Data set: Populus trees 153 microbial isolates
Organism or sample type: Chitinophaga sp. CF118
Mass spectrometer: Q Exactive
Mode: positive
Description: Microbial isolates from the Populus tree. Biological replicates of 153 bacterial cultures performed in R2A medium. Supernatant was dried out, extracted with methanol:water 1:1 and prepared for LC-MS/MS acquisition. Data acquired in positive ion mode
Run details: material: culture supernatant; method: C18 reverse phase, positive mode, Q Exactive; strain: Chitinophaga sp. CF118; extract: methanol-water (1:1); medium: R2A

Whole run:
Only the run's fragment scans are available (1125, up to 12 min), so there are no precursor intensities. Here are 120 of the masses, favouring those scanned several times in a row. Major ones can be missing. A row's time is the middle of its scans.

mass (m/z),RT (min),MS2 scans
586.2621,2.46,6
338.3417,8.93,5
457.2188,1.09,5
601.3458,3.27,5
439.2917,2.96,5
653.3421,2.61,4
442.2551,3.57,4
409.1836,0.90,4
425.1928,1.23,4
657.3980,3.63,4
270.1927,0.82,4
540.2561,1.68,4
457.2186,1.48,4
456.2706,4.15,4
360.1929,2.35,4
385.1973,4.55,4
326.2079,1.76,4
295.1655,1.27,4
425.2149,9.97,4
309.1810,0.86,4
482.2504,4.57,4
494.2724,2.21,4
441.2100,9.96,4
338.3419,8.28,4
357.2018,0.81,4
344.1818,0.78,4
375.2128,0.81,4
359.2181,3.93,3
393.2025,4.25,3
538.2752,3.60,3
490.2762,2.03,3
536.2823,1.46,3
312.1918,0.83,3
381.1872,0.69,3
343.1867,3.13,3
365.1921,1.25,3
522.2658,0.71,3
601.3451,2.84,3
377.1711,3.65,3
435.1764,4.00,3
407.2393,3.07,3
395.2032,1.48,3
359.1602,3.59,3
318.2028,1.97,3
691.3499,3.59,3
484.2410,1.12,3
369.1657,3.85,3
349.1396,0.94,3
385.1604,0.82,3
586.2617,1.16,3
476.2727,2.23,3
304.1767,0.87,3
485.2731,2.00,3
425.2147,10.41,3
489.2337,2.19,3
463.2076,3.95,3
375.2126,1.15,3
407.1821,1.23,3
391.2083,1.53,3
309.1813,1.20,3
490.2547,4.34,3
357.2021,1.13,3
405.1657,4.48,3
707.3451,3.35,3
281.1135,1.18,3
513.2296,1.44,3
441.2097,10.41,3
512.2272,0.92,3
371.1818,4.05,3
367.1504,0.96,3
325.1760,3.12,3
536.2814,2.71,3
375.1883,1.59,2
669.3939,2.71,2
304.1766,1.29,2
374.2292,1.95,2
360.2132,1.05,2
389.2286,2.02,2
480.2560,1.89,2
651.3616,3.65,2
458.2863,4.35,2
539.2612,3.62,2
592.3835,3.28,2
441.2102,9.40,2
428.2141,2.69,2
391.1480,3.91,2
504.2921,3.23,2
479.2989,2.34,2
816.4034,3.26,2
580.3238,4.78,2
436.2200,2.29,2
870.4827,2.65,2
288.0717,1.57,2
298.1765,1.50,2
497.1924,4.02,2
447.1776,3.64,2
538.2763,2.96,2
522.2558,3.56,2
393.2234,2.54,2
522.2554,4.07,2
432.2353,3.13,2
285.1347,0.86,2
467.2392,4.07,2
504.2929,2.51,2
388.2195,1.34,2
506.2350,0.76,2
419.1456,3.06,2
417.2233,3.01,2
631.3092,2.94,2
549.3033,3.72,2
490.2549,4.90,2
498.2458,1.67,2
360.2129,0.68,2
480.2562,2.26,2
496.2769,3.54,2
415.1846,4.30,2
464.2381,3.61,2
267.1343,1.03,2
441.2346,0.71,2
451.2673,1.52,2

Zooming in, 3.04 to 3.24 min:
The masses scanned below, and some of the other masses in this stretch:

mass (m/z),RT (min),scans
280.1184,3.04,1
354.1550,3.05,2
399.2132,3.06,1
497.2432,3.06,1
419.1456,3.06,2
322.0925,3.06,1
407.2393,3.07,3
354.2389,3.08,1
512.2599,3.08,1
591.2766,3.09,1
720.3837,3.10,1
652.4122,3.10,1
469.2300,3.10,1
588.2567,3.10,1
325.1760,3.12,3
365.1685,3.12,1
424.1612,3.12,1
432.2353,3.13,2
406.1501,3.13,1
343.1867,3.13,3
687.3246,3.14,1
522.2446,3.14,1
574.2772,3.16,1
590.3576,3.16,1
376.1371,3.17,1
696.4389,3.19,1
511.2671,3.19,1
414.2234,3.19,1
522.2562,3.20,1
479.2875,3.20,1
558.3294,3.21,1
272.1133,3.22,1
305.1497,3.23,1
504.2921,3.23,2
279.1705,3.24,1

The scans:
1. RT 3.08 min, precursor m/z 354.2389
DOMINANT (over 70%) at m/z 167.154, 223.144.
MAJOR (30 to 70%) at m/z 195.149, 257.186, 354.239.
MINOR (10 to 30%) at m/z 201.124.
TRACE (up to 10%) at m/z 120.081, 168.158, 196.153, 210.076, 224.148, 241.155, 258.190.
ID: Ion C18H32N3O4+, likely [M+H]+ of C18H31N3O4; structure open. Class: Carboxylic acids and derivatives.
Assigned peaks:
167.154: C10H19N2+
195.149: C11H19N2O+
201.124: C9H17N2O3+
223.144: C12H19N2O2+
257.186: C13H25N2O3+ (C5H7NO lost)
354.239: C18H32N3O4+ (precursor)

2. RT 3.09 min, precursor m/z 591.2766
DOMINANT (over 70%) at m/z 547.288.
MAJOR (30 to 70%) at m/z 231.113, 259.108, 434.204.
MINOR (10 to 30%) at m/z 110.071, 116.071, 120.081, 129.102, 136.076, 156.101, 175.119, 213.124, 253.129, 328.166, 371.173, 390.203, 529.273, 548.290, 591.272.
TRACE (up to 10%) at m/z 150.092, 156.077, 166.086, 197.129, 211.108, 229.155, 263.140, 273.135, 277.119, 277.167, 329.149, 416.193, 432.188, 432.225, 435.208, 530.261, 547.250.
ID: Neutral losses: CO2 to 547.288. Small ions: 156.077 C6H10N3O2+, 150.092 C9H12NO+, 136.076 C8H10NO+, 116.071 C5H10NO2+, 110.071 C5H8N3+. Commonly read as 136.076 (tyrosine immonium), 110.071 (histidine immonium), though other structures fit. Formula: undetermined. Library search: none.

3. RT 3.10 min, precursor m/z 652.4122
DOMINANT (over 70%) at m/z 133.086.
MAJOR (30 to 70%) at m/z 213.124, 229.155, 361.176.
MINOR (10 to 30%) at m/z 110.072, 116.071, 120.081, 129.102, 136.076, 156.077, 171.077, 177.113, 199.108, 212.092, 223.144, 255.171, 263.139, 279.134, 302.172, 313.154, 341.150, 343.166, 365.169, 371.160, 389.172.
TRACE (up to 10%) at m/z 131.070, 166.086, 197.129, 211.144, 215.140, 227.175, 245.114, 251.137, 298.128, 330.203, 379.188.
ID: Composition C28H62NO15+; not identified further. A better scan would help confirm this.

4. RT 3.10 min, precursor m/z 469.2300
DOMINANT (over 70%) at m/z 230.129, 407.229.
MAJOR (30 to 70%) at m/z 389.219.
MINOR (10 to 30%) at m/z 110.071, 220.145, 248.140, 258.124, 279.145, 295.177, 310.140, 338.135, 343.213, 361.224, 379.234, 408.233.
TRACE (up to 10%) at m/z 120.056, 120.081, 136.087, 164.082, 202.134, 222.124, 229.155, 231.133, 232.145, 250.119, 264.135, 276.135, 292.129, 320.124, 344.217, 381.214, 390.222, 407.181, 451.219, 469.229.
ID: Small ions: 110.071 C5H8N3+. Formula candidates: C21H33N4O8+, score 0.25; C22H37N4O3S2+, score 0.11. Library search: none.

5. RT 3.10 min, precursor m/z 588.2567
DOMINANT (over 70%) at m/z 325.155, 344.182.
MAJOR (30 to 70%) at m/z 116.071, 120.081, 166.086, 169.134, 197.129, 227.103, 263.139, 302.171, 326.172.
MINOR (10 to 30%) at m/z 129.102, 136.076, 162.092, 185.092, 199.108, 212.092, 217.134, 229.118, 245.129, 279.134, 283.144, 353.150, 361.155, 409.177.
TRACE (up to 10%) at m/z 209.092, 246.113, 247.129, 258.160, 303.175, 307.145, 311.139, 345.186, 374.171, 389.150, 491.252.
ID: Small ions: 169.134 C9H17N2O+, 136.076 C8H10NO+, 116.071 C5H10NO2+. Commonly read as 136.076 (tyrosine immonium), though other structures fit. Formula: undetermined. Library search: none.

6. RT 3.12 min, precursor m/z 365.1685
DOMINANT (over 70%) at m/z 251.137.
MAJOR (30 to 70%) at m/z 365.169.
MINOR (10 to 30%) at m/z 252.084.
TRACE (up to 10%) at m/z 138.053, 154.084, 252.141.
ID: Ion C16H26N2NaO6+, likely [M+Na]+ of C16H26N2O6; structure open.
Assigned peaks:
138.053: C5H9NNaO2+
251.137: C11H20N2NaO3+
252.084: C10H15NNaO5+
365.169: C16H26N2NaO6+ (precursor)

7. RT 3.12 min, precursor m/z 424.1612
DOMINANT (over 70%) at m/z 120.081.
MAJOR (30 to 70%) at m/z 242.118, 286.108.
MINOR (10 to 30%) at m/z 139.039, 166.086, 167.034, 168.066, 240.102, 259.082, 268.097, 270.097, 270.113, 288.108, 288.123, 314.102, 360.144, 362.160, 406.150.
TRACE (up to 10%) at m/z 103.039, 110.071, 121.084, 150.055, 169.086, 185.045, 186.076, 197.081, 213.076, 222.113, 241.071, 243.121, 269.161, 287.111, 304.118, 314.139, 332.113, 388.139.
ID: Composition C20H26NO9+; not identified further. Class: Carboxylic acids and derivatives.
Assigned peaks:
103.039: C4H7O3+
139.039: C7H7O3+
150.055: C8H8NO2+
166.086: C9H12NO2+
167.034: C8H7O4+
168.066: C8H10NO3+
169.086: C9H13O3+
185.045: C8H9O5+
186.076: C8H12NO4+
197.081: C10H13O4+
213.076: C10H13O5+
222.113: C12H16NO3+
240.102: C15H14NO2+
241.071: C11H13O6+
242.118: C15H16NO2+
259.082: C11H15O7+
270.097: C12H16NO6+
270.113: C16H16NO3+
286.108: C16H16NO4+
288.108: C12H18NO7+
288.123: C16H18NO4+
304.118: C16H18NO5+
314.102: C17H16NO5+
314.139: C18H20NO4+
332.113: C17H18NO6+ (C3H8O3 lost)
360.144: C19H22NO6+ (CH2O2 + H2O lost)
362.160: C19H24NO6+ (CH2O3 lost)
388.139: C20H22NO7+ (2 H2O lost)
406.150: C20H24NO8+ (H2O lost)

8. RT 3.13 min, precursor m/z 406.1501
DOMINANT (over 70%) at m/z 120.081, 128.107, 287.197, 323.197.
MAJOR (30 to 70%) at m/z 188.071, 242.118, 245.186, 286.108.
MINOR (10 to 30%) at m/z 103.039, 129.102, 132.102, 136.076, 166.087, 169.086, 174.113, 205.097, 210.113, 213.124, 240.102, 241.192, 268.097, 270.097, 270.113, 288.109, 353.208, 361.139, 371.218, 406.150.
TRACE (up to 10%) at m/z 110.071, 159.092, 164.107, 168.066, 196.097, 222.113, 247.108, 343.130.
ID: Ion formula probably C20H24NO8+.
Assigned peaks:
103.039: C4H7O3+
128.107: C7H14NO+
132.102: C6H14NO2+
136.076: C8H10NO+
164.107: C10H14NO+
166.087: C9H12NO2+
168.066: C8H10NO3+
169.086: C9H13O3+
174.113: C8H16NO3+
188.071: C11H10NO2+
196.097: C10H14NO3+
210.113: C11H16NO3+
222.113: C12H16NO3+
240.102: C15H14NO2+
242.118: C15H16NO2+
268.097: C16H14NO3+
270.097: C12H16NO6+
270.113: C16H16NO3+
286.108: C16H16NO4+
288.109: C12H18NO7+
406.150: C20H24NO8+ (precursor)

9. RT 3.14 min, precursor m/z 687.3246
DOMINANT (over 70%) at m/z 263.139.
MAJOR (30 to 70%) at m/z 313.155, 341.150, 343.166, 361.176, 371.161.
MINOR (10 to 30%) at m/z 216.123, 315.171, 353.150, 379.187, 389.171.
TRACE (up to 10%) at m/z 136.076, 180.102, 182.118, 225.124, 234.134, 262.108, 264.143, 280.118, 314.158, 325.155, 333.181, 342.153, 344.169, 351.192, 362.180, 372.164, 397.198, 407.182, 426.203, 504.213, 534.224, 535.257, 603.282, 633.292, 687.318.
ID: Ion C34H47N4O11+, likely [M+H]+ of C34H46N4O11; structure open. Class: Carboxylic acids and derivatives.
Assigned peaks:
216.123: C10H18NO4+
234.134: C10H20NO5+
263.139: C14H19N2O3+
280.118: C14H18NO5+
313.155: C18H21N2O3+
315.171: C18H23N2O3+
325.155: C19H21N2O3+
341.150: C19H21N2O4+
343.166: C19H23N2O4+
353.150: C20H21N2O4+
361.176: C19H25N2O5+
371.161: C20H23N2O5+
379.187: C19H27N2O6+
389.171: C20H25N2O6+
407.182: C20H27N2O7+
633.292: C34H41N4O8+ (3 H2O lost)
687.318: C34H47N4O11+ (precursor)

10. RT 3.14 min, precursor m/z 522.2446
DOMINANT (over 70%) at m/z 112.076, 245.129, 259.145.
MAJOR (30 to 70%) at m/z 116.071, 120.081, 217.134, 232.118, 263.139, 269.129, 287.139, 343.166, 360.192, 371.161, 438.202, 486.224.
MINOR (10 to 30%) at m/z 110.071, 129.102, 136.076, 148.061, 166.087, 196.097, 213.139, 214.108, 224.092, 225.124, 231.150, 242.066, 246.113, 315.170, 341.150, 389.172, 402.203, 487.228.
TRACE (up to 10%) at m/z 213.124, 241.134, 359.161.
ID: Ion C25H36N3O9+, likely [M+H]+ of C25H35N3O9; structure open.
Chance of each structure for C25H35N3O9 [M+H]+:
O=C(CN1CCCC1C(=O)NC(Cc1ccccc1)C(=O)N1CCCC1C(=O)O)C(O)C(O)C(O)CO (in silico) 0.16
something else 0.84
Assigned peaks:
110.071: C5H8N3+
112.076: C6H10NO+
116.071: C5H10NO2+
136.076: C8H10NO+
148.061: C5H10NO4+
166.087: C9H12NO2+
196.097: C10H14NO3+
213.124: C10H17N2O3+
213.139: C14H17N2+
214.108: C10H16NO4+
217.134: C13H17N2O+
224.092: C11H14NO4+
225.124: C11H17N2O3+
231.150: C14H19N2O+
232.118: C10H18NO5+
241.134: C15H17N2O+
242.066: C10H12NO6+
245.129: C14H17N2O2+
246.113: C14H16NO3+
259.145: C15H19N2O2+
263.139: C14H19N2O3+
269.129: C16H17N2O2+
287.139: C16H19N2O3+
315.170: C18H23N2O3+
341.150: C19H21N2O4+
343.166: C19H23N2O4+
359.161: C19H23N2O5+
360.192: C19H26N3O4+
371.161: C20H23N2O5+
389.172: C20H25N2O6+
402.203: C21H28N3O5+
438.202: C24H28N3O5+
486.224: C25H32N3O7+ (2 H2O lost)

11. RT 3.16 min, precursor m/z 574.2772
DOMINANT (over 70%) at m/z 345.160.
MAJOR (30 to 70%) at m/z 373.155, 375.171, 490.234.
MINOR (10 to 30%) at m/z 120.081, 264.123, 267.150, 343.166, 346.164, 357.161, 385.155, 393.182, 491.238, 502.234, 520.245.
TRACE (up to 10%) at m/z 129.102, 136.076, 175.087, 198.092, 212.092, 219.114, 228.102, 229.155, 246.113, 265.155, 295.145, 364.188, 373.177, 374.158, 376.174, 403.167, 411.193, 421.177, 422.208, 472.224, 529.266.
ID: Ion C29H40N3O9+, likely [M+H]+ of C29H39N3O9; structure open.

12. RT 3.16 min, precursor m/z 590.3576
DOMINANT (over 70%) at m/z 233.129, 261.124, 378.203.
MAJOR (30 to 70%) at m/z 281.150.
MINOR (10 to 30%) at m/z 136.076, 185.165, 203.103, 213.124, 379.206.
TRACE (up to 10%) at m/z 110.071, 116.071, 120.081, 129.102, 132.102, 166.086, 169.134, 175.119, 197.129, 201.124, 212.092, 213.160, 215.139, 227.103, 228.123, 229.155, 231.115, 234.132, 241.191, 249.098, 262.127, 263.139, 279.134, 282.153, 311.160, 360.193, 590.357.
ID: Ion C30H48N5O7+, likely [M+H]+ of C30H47N5O7; structure open. Class: Polypeptides.
Assigned peaks:
116.071: C5H10NO2+
132.102: C6H14NO2+
136.076: C8H10NO+
175.119: C6H15N4O2+
185.165: C10H21N2O+
203.103: C8H15N2O4+
212.092: C10H14NO4+
213.124: C10H17N2O3+
213.160: C11H21N2O2+
227.103: C10H15N2O4+
229.155: C11H21N2O3+
233.129: C13H17N2O2+
241.191: C13H25N2O2+
261.124: C14H17N2O3+
263.139: C14H19N2O3+
279.134: C14H19N2O4+
281.150: C14H21N2O4+
360.193: C19H26N3O4+
378.203: C19H28N3O5+
590.357: C30H48N5O7+ (precursor)

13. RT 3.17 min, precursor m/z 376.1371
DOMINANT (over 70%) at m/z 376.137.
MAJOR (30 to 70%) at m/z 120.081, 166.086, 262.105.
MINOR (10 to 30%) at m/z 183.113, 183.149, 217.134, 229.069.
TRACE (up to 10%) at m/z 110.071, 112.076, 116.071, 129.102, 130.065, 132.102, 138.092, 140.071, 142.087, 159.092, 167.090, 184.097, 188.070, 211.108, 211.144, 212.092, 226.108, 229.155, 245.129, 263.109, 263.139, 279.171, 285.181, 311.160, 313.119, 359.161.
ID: Ion C17H23NNaO7+, likely [M+Na]+ of C17H23NO7; structure open. Class: Carboxylic acids and derivatives. A better scan would help confirm this.
Assigned peaks:
140.071: C7H10NO2+
166.086: C9H12NO2+
226.108: C11H16NO4+
229.069: C8H14NaO6+
262.105: C12H17NNaO4+
376.137: C17H23NNaO7+ (precursor)

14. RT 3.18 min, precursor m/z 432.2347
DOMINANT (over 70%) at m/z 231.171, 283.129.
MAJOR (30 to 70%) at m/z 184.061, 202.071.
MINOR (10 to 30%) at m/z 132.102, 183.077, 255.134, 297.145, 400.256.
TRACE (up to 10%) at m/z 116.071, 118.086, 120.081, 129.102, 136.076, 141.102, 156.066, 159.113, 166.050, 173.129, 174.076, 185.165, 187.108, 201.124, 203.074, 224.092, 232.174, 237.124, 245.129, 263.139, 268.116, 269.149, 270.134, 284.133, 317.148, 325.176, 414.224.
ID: Ion C19H34N3O8+, likely [M+H]+ of C19H33N3O8; structure open.
Assigned peaks:
118.086: C5H12NO2+
132.102: C6H14NO2+
159.113: C7H15N2O2+
166.050: C8H8NO3+
173.129: C8H17N2O2+
174.076: C7H12NO4+
183.077: C8H11N2O3+
184.061: C8H10NO4+
185.165: C10H21N2O+
187.108: C8H15N2O3+
201.124: C9H17N2O3+
202.071: C8H12NO5+
224.092: C11H14NO4+
231.171: C11H23N2O3+
255.134: C12H19N2O4+
269.149: C13H21N2O4+
283.129: C13H19N2O5+
297.145: C14H21N2O5+
325.176: C16H25N2O5+
414.224: C19H32N3O7+ (H2O lost)

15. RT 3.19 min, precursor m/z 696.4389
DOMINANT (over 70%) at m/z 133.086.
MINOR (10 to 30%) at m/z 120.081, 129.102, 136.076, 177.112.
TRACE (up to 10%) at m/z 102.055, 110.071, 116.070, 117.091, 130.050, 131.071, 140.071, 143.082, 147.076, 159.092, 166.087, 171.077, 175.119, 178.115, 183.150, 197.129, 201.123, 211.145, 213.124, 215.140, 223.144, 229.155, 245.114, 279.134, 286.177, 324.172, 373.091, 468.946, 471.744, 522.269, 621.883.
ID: Tentatively HO-PEG15-OH, OCCOCCOCCOCCOCCOCCOCCOCCOCCOCCOCCOCCOCCOCCOCCO (C30H62O16, [M+NH4]+).
Chance of each structure for C30H62O16 [M+NH4]+:
HO-PEG15-OH, OCCOCCOCCOCCOCCOCCOCCOCCOCCOCCOCCOCCOCCOCCOCCO 0.53
something else 0.47
Assigned peaks:
131.071: C6H11O3+
133.086: C6H13O3+
166.087: C9H12NO2+
177.112: C8H17O4+

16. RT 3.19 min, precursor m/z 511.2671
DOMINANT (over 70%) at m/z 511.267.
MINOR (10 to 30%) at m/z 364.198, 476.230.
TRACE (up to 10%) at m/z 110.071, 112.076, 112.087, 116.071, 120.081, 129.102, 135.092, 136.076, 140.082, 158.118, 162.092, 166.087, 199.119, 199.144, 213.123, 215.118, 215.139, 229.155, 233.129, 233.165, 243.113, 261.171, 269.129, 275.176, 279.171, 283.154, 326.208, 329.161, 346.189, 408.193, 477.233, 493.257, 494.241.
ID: Ion C26H35N6O5+, likely [M+H]+ of C26H34N6O5; structure open. Class: Polypeptides.
Assigned peaks:
110.071: C5H8N3+
112.076: C6H10NO+
112.087: C5H10N3+
116.071: C5H10NO2+
135.092: C8H11N2+
136.076: C8H10NO+
140.082: C6H10N3O+
158.118: C8H16NO2+
162.092: C10H12NO+
166.087: C9H12NO2+
199.119: C8H15N4O2+
199.144: C10H19N2O2+
213.123: C10H17N2O3+
215.118: C13H15N2O+
215.139: C10H19N2O3+
229.155: C11H21N2O3+
233.129: C13H17N2O2+
233.165: C14H21N2O+
243.113: C14H15N2O2+
261.171: C14H21N4O+
269.129: C16H17N2O2+
275.176: C16H23N2O2+
279.171: C15H23N2O3+
283.154: C15H23O5+
326.208: C16H28N3O4+
329.161: C17H21N4O3+
346.189: C17H24N5O3+
364.198: C17H26N5O4+
408.193: C23H26N3O4+
476.230: C26H30N5O4+ (H2O + NH3 lost)
493.257: C26H33N6O4+ (H2O lost)
494.241: C26H32N5O5+ (NH3 lost)
511.267: C26H35N6O5+ (precursor)

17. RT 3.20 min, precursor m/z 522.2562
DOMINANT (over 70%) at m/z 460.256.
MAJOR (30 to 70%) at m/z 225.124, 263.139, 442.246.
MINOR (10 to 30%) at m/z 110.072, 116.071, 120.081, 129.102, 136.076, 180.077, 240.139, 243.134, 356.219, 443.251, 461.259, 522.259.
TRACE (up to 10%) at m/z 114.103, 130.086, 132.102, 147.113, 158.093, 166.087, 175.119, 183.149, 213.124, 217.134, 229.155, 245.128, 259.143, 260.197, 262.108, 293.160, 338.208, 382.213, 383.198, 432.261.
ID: Ion formula probably C24H36N5O8+. This spectrum alone may not be enough to confirm it.
Assigned peaks:
110.072: C5H8N3+
114.103: C5H12N3+
116.071: C5H10NO2+
130.086: C6H12NO2+
132.102: C6H14NO2+
136.076: C8H10NO+
147.113: C6H15N2O2+
158.093: C6H12N3O2+
166.087: C9H12NO2+
175.119: C6H15N4O2+
180.077: C8H10N3O2+
183.149: C10H19N2O+
213.124: C10H17N2O3+
217.134: C13H17N2O+
225.124: C11H17N2O3+
229.155: C11H21N2O3+
240.139: C16H18NO+
243.134: C11H19N2O4+
245.128: C14H17N2O2+
260.197: C12H26N3O3+
262.108: C14H16NO4+
263.139: C14H19N2O3+
338.208: C17H28N3O4+
356.219: C17H30N3O5+
382.213: C22H28N3O3+
383.198: C22H27N2O4+
432.261: C22H34N5O4+ (C2H2O4 lost)
460.256: C23H34N5O5+ (CH2O3 lost)
522.259: C24H36N5O8+ (precursor)

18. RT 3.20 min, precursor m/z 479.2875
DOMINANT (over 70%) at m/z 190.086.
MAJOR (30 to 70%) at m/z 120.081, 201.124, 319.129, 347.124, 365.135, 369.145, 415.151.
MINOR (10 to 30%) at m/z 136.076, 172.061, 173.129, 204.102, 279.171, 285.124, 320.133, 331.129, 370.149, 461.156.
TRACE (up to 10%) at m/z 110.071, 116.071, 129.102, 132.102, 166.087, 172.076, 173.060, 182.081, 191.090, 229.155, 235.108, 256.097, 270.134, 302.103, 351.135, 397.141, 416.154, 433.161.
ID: Ion C24H39N4O6+, likely [M+H]+ of C24H38N4O6; structure open. A better scan would help confirm this.
Assigned peaks:
110.071: C5H8N3+
116.071: C5H10NO2+
132.102: C6H14NO2+
136.076: C8H10NO+
166.087: C9H12NO2+
172.061: C7H10NO4+
172.076: C11H10NO+
173.060: C11H9O2+
173.129: C8H17N2O2+
182.081: C9H12NO3+
190.086: C11H12NO2+
201.124: C9H17N2O3+
204.102: C12H14NO2+
229.155: C11H21N2O3+
235.108: C12H15N2O3+
256.097: C15H14NO3+
270.134: C13H20NO5+
279.171: C15H23N2O3+
319.129: C16H19N2O5+

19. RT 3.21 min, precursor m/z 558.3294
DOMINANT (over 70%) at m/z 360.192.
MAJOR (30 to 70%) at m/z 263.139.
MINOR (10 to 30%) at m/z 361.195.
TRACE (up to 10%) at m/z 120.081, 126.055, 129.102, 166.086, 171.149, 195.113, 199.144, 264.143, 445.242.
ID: [M+H]+ of C29H43N5O6; probably CC(C)C(N)C(=O)NC(C(=O)N1CCCC1C(=O)N1CCCC1C(=O)NC(Cc1ccccc1)C(=O)O)C(C)C or a near isomer. Class: Polypeptides.
Assigned peaks:
195.113: C10H15N2O2+
263.139: C14H19N2O3+
360.192: C19H26N3O4+

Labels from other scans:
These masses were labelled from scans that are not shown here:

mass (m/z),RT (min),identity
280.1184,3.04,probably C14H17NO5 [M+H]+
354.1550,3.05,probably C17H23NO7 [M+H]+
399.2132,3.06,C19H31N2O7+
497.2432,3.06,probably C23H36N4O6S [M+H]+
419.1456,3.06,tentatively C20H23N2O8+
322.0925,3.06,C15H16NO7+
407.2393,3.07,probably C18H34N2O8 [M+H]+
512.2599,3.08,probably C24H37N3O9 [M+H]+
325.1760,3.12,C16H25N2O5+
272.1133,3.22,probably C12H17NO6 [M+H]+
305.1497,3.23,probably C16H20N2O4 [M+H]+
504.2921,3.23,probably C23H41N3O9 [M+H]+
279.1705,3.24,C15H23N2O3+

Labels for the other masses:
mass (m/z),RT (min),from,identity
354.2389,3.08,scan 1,probably C18H31N3O4 [M+H]+
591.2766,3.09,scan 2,unlabelled
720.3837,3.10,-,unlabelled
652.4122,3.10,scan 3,probably C28H62NO15+
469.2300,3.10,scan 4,unlabelled
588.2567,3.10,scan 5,unlabelled
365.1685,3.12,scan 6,probably C16H26N2O6 [M+Na]+
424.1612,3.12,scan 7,C20H26NO9+
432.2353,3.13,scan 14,probably C19H33N3O8 [M+H]+
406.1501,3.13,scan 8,tentatively C20H24NO8+
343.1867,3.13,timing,probably [M+H]+ of the molecule that gives 365.1685 (C16H26N2O6)
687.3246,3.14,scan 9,probably C34H46N4O11 [M+H]+
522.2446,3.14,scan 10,probably C25H35N3O9 [M+H]+
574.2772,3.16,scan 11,probably C29H39N3O9 [M+H]+
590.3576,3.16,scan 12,probably C30H47N5O7 [M+H]+
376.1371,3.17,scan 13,probably C17H23NO7 [M+Na]+
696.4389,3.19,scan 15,"tentatively HO-PEG15-OH, C30H62O16 [M+NH4]+, usually a lab contaminant"
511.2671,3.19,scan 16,probably C26H34N6O5 [M+H]+
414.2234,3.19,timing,probably [M+H-H2O]+ of the molecule that gives 432.2353 (C19H33N3O8)
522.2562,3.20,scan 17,tentatively C24H36N5O8+
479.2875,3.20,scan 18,probably C24H38N4O6 [M+H]+
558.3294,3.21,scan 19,"likely CC(C)C(N)C(=O)NC(C(=O)N1CCCC1C(=O)N1CCCC1C(=O)NC(Cc1ccccc1)C(=O)O)C(C)C or an isomer, C29H43N5O6 [M+H]+"

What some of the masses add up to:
- At 3.12 min, 2 masses probably come from one molecule, C16H26N2O6: 365.1685 [M+Na]+ and 343.1867 [M+H]+.
- At 3.13 min, 2 masses probably come from one molecule, C19H33N3O8: 432.2353 [M+H]+ and 414.2234 [M+H-H2O]+.